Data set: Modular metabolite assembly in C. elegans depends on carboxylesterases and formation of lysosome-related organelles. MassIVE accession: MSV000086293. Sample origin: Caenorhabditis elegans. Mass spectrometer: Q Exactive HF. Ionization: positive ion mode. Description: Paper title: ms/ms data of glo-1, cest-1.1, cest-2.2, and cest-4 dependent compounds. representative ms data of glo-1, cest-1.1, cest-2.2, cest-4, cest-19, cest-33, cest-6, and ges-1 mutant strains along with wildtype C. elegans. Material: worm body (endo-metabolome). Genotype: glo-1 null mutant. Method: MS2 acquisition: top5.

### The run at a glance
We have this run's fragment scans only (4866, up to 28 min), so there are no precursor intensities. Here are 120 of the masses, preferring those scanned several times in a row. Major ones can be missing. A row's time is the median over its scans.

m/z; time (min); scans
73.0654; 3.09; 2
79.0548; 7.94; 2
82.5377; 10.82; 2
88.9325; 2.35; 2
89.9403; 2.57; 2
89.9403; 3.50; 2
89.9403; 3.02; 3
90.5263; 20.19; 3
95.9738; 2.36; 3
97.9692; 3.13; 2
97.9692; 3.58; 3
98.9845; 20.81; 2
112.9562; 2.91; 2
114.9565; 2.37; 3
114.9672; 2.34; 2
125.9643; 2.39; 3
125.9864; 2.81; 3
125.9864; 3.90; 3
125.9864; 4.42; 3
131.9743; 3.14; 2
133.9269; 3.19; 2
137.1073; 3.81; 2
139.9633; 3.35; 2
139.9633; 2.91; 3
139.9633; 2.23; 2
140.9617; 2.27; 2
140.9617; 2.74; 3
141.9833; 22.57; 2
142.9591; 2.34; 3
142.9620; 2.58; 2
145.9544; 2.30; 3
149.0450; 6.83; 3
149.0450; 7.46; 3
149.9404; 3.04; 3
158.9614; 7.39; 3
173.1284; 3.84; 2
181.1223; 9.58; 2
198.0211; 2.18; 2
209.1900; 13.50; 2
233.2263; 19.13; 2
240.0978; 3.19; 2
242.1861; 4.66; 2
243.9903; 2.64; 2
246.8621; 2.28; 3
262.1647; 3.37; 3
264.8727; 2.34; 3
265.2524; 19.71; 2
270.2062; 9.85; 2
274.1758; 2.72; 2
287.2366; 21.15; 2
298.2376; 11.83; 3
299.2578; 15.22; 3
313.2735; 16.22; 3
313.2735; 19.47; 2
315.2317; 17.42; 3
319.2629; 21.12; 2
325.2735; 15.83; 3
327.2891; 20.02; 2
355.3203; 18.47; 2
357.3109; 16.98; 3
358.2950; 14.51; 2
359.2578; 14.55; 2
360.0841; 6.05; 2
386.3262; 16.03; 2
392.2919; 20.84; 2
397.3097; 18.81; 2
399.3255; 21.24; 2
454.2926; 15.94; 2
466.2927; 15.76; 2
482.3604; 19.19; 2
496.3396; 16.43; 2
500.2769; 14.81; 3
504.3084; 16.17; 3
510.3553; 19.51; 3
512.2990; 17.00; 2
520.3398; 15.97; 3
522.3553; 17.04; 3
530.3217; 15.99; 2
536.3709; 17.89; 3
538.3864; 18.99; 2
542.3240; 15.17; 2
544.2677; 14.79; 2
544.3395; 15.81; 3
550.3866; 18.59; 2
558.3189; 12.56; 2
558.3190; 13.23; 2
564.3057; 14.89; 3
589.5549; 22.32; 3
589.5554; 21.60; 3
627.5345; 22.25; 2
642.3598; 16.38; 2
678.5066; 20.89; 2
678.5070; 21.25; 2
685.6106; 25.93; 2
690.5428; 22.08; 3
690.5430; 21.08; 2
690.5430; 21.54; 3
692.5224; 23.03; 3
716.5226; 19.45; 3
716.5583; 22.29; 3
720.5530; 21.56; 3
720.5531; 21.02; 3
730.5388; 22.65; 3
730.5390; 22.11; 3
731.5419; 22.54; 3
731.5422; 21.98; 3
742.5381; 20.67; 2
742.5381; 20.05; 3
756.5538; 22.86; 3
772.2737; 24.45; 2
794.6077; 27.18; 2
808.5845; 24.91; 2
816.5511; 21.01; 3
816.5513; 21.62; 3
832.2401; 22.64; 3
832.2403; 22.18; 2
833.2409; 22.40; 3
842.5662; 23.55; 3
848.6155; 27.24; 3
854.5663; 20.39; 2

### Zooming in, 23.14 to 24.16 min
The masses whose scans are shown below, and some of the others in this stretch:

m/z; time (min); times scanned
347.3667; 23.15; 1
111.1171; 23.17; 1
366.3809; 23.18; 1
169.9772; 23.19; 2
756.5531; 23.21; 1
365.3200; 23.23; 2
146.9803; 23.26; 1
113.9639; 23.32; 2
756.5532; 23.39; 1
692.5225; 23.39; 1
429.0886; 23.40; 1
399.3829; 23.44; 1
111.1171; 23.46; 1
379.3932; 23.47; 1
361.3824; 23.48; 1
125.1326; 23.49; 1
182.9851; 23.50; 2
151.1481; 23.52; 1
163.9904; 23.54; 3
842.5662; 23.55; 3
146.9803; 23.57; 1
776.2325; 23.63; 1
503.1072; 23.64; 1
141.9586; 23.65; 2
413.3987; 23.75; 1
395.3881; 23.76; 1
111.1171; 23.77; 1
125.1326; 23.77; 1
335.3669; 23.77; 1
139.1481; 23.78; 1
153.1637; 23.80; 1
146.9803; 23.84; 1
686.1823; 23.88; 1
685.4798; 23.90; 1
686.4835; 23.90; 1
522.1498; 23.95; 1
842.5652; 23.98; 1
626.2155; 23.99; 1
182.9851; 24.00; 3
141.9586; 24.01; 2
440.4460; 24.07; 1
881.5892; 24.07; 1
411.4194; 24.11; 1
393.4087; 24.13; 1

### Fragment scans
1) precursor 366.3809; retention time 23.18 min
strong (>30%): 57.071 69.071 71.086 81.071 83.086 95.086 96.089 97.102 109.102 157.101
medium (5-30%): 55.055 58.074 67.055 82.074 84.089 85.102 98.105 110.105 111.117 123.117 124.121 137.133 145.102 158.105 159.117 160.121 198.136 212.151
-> By mass alone: 159.117 C12H15+, 157.101 C12H13+, 145.102 C11H13+, 137.133 C10H17+, 123.117 C9H15+, 111.117 C8H15+, 109.102 C8H13+, 97.102 C7H13+, 95.086 C7H11+, 85.102 C6H13+, 83.086 C6H11+, 81.071 C6H9+, 71.086 C5H11+, 69.071 C5H9+, 67.055 C5H7+, 57.071 C4H9+.

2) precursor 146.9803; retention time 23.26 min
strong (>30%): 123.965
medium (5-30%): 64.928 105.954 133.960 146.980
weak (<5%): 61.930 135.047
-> Reads as magnesium adduct ion (MgC2H4N2O2Cl+). (p = 0.69)

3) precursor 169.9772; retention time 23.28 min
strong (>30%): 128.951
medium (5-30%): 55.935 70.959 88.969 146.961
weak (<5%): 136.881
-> Reads as inorganic or metal-containing ion. (p = 0.80)

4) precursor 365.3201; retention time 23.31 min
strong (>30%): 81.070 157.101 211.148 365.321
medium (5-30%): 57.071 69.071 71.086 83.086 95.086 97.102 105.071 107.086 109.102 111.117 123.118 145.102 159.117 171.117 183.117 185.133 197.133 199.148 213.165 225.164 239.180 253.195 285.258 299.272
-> C27H41+; most likely C27H44O2 as [M+H-2H2O]+. No structure assigned. (p = 0.81). Likely class: Steroids and steroid derivatives.
Annotated peaks:
m/z 57.071 C4H9+
m/z 69.071 C5H9+
m/z 71.086 C5H11+
m/z 81.070 C6H9+
m/z 83.086 C6H11+
m/z 95.086 C7H11+
m/z 97.102 C7H13+
m/z 105.071 C8H9+
m/z 107.086 C8H11+
m/z 109.102 C8H13+
m/z 111.117 C8H15+
m/z 123.118 C9H15+
m/z 145.102 C11H13+
m/z 157.101 C12H13+
m/z 159.117 C12H15+
m/z 171.117 C13H15+
m/z 183.117 C14H15+
m/z 185.133 C14H17+
m/z 197.133 C15H17+
m/z 211.148 C16H19+
m/z 213.165 C16H21+
m/z 225.164 C17H21+
m/z 239.180 C18H23+
m/z 253.195 C19H25+
m/z 365.321 precursor

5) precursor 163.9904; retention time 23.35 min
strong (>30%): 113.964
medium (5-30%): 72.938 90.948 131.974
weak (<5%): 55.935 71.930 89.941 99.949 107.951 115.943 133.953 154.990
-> Reads as inorganic or metal-containing ion. (p = 0.80)

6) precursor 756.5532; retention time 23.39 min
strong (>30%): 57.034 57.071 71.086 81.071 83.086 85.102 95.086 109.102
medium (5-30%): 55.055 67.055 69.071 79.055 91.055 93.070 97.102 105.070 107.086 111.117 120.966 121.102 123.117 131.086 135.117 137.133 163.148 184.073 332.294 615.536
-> Ion formula probably C42H79NO8P+. (p = 0.80). Likely class: Glycerophospholipids.
Annotated peaks:
m/z 55.055 C4H7+
m/z 57.034 C3H5O+
m/z 57.071 C4H9+
m/z 67.055 C5H7+
m/z 69.071 C5H9+
m/z 71.086 C5H11+
m/z 79.055 C6H7+
m/z 81.071 C6H9+
m/z 83.086 C6H11+
m/z 85.102 C6H13+
m/z 91.055 C7H7+
m/z 93.070 C7H9+
m/z 95.086 C7H11+
m/z 97.102 C7H13+
m/z 105.070 C8H9+
m/z 107.086 C8H11+
m/z 109.102 C8H13+
m/z 111.117 C8H15+
m/z 121.102 C9H13+
m/z 123.117 C9H15+
m/z 131.086 C10H11+
m/z 135.117 C10H15+
m/z 137.133 C10H17+
m/z 163.148 C12H19+
m/z 184.073 C5H15NO4P+
m/z 615.536 C40H71O4+

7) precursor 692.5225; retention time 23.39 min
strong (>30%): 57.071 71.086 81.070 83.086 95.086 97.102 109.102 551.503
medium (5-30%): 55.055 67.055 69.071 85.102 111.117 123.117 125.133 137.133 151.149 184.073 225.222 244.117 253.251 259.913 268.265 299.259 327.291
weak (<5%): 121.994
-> Ion formula C37H75NO8P+; adduct and structure open. (p = 1.00). Likely class: Glycerophospholipids.
Annotated peaks:
m/z 55.055 C4H7+
m/z 57.071 C4H9+
m/z 67.055 C5H7+
m/z 69.071 C5H9+
m/z 71.086 C5H11+
m/z 81.070 C6H9+
m/z 83.086 C6H11+
m/z 85.102 C6H13+
m/z 95.086 C7H11+
m/z 97.102 C7H13+
m/z 109.102 C8H13+
m/z 111.117 C8H15+
m/z 123.117 C9H15+
m/z 125.133 C9H17+
m/z 137.133 C10H17+
m/z 151.149 C11H19+
m/z 184.073 C5H15NO4P+
m/z 225.222 C15H29O+
m/z 268.265 C17H34NO+
m/z 299.259 C18H35O3+
m/z 327.291 C20H39O3+

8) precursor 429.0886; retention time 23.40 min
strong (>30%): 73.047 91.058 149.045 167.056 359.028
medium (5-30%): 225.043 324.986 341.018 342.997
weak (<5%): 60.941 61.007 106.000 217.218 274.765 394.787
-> Reads as siloxane background ion. (p = 0.95)

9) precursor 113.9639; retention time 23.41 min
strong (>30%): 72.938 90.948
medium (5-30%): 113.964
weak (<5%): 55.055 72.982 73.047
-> Reads as inorganic or metal-containing ion. (p = 0.65)

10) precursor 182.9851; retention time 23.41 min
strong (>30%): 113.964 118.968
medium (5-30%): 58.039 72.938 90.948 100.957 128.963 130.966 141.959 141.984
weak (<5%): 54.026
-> Reads as inorganic or metal-containing ion. (p = 0.80)

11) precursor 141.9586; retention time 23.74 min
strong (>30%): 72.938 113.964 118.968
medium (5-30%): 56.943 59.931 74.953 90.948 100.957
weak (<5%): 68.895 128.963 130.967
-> Reads as inorganic or metal-containing ion. (p = 0.80)

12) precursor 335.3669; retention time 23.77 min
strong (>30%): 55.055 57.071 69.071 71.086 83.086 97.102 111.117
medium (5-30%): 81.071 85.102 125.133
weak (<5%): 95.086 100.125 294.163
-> Ion formula probably C24H47+. (p = 0.81).
Annotated peaks:
m/z 55.055 C4H7+
m/z 57.071 C4H9+
m/z 69.071 C5H9+
m/z 71.086 C5H11+
m/z 81.071 C6H9+
m/z 83.086 C6H11+
m/z 85.102 C6H13+
m/z 95.086 C7H11+
m/z 97.102 C7H13+
m/z 111.117 C8H15+
m/z 125.133 C9H17+

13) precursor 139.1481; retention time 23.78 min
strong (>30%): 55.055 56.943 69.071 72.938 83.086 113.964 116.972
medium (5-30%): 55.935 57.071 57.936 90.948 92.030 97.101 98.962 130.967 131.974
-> Ion formula C10H19+; adduct and structure open. Some main peaks are unassigned, so the spectrum may be mixed.

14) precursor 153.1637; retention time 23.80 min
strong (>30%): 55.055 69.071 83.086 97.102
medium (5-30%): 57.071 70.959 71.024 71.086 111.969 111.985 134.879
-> Ion formula C11H21+; adduct and structure open. (p = 1.00).
Annotated peaks:
m/z 55.055 C4H7+ (C7H14 lost)
m/z 57.071 C4H9+ (C7H12 lost)
m/z 69.071 C5H9+ (C6H12 lost)
m/z 71.086 C5H11+ (C6H10 lost)
m/z 83.086 C6H11+ (C5H10 lost)
m/z 97.102 C7H13+ (C4H8 lost)

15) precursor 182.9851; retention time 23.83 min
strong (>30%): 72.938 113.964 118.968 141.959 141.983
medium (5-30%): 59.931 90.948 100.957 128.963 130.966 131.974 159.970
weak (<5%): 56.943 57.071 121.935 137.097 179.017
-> Reads as inorganic or metal-containing ion. (p = 0.80)

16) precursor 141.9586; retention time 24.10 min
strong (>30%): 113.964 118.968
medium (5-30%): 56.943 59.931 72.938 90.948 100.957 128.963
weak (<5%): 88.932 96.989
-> Reads as inorganic or metal-containing ion. (p = 0.80)

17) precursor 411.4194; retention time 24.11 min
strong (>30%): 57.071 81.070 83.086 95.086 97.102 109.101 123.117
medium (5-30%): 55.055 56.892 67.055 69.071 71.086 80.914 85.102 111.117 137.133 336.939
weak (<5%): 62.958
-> C27H55O2+; most likely C27H54O2 as [M+H]+. No structure assigned. (p = 0.92).
Annotated peaks:
m/z 55.055 C4H7+
m/z 57.071 C4H9+
m/z 67.055 C5H7+
m/z 69.071 C5H9+
m/z 71.086 C5H11+
m/z 81.070 C6H9+
m/z 83.086 C6H11+
m/z 85.102 C6H13+
m/z 95.086 C7H11+
m/z 97.102 C7H13+
m/z 109.101 C8H13+
m/z 111.117 C8H15+
m/z 123.117 C9H15+
m/z 137.133 C10H17+

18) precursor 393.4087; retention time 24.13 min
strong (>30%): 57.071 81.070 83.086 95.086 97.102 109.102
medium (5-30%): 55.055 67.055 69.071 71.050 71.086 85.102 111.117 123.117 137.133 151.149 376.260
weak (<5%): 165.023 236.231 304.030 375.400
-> Comes out with scan 17, and together they fit one molecule, C27H54O2, as [M+H]+ there and [M+H-H2O]+ here. That would make the ion C27H53O+.
Annotated peaks:
m/z 55.055 C4H7+
m/z 57.071 C4H9+
m/z 67.055 C5H7+
m/z 69.071 C5H9+
m/z 71.050 C4H7O+
m/z 71.086 C5H11+
m/z 81.070 C6H9+
m/z 83.086 C6H11+
m/z 85.102 C6H13+
m/z 95.086 C7H11+
m/z 97.102 C7H13+
m/z 109.102 C8H13+
m/z 111.117 C8H15+
m/z 123.117 C9H15+
m/z 137.133 C10H17+
m/z 151.149 C11H19+
m/z 375.400 C27H51+ (H2O lost)
Possible structures for C27H52O [M+H]+ (probability):
CCCCCCCCCCCCCCCCCCCCCCCC=CC(C)=O (in silico): 8%
C=CCC(=O)CCCCCCCCCCCCCCCCCCCCCCC (in silico): 3%
not listed: 89%

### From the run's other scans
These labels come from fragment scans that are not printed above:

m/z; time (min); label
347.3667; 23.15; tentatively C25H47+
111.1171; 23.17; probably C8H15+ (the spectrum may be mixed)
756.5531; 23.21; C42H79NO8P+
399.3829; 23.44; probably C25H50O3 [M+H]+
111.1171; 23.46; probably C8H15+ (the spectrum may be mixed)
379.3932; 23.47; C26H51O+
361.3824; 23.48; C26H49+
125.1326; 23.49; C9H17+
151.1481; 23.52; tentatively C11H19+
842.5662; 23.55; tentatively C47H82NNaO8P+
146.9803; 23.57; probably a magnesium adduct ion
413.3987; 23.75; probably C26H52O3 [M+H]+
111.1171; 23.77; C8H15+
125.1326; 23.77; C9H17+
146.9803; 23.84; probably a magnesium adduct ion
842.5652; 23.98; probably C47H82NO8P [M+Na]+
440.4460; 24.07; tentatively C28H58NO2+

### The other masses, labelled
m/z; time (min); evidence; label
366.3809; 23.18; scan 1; unknown
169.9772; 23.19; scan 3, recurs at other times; probably an inorganic or metal-containing ion (perhaps background, or a peak's tail)
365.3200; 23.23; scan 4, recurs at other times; probably C27H44O2 [M+H-2H2O]+ (perhaps background, or a peak's tail)
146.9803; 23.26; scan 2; probably a magnesium adduct ion
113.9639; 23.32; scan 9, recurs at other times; probably an inorganic or metal-containing ion (perhaps background, or a peak's tail)
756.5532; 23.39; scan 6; tentatively C42H79NO8P+
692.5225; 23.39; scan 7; C37H75NO8P+
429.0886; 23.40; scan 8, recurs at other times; probably a siloxane background ion (perhaps background, or a peak's tail)
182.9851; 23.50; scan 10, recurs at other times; probably an inorganic or metal-containing ion (perhaps background, or a peak's tail)
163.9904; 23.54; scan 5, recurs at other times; probably an inorganic or metal-containing ion (perhaps background, or a peak's tail)
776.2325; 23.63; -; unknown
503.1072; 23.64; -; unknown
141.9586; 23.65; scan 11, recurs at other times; probably an inorganic or metal-containing ion (perhaps background, or a peak's tail)
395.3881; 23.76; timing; probably [M+H-H2O]+ of the molecule that gives 413.3987 (C26H52O3)
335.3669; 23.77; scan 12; tentatively C24H47+
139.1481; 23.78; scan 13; probably C10H19+ (the spectrum may be mixed)
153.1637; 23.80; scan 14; C11H21+
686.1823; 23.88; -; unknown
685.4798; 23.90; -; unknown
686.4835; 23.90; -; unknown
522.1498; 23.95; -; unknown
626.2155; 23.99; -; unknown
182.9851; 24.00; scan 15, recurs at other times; probably an inorganic or metal-containing ion (perhaps background, or a peak's tail)
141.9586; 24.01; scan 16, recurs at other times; probably an inorganic or metal-containing ion (perhaps background, or a peak's tail)
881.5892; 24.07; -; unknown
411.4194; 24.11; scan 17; probably C27H54O2 [M+H]+
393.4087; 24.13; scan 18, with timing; probably [M+H-H2O]+ of the molecule that gives 411.4194 (C27H54O2)

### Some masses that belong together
- At 23.75 min, 2 masses probably come from one molecule, C26H52O3: 413.3987 [M+H]+ and 395.3881 [M+H-H2O]+.
- At 24.11 min, 2 masses probably come from one molecule, C27H54O2: 411.4194 [M+H]+ and 393.4087 [M+H-H2O]+.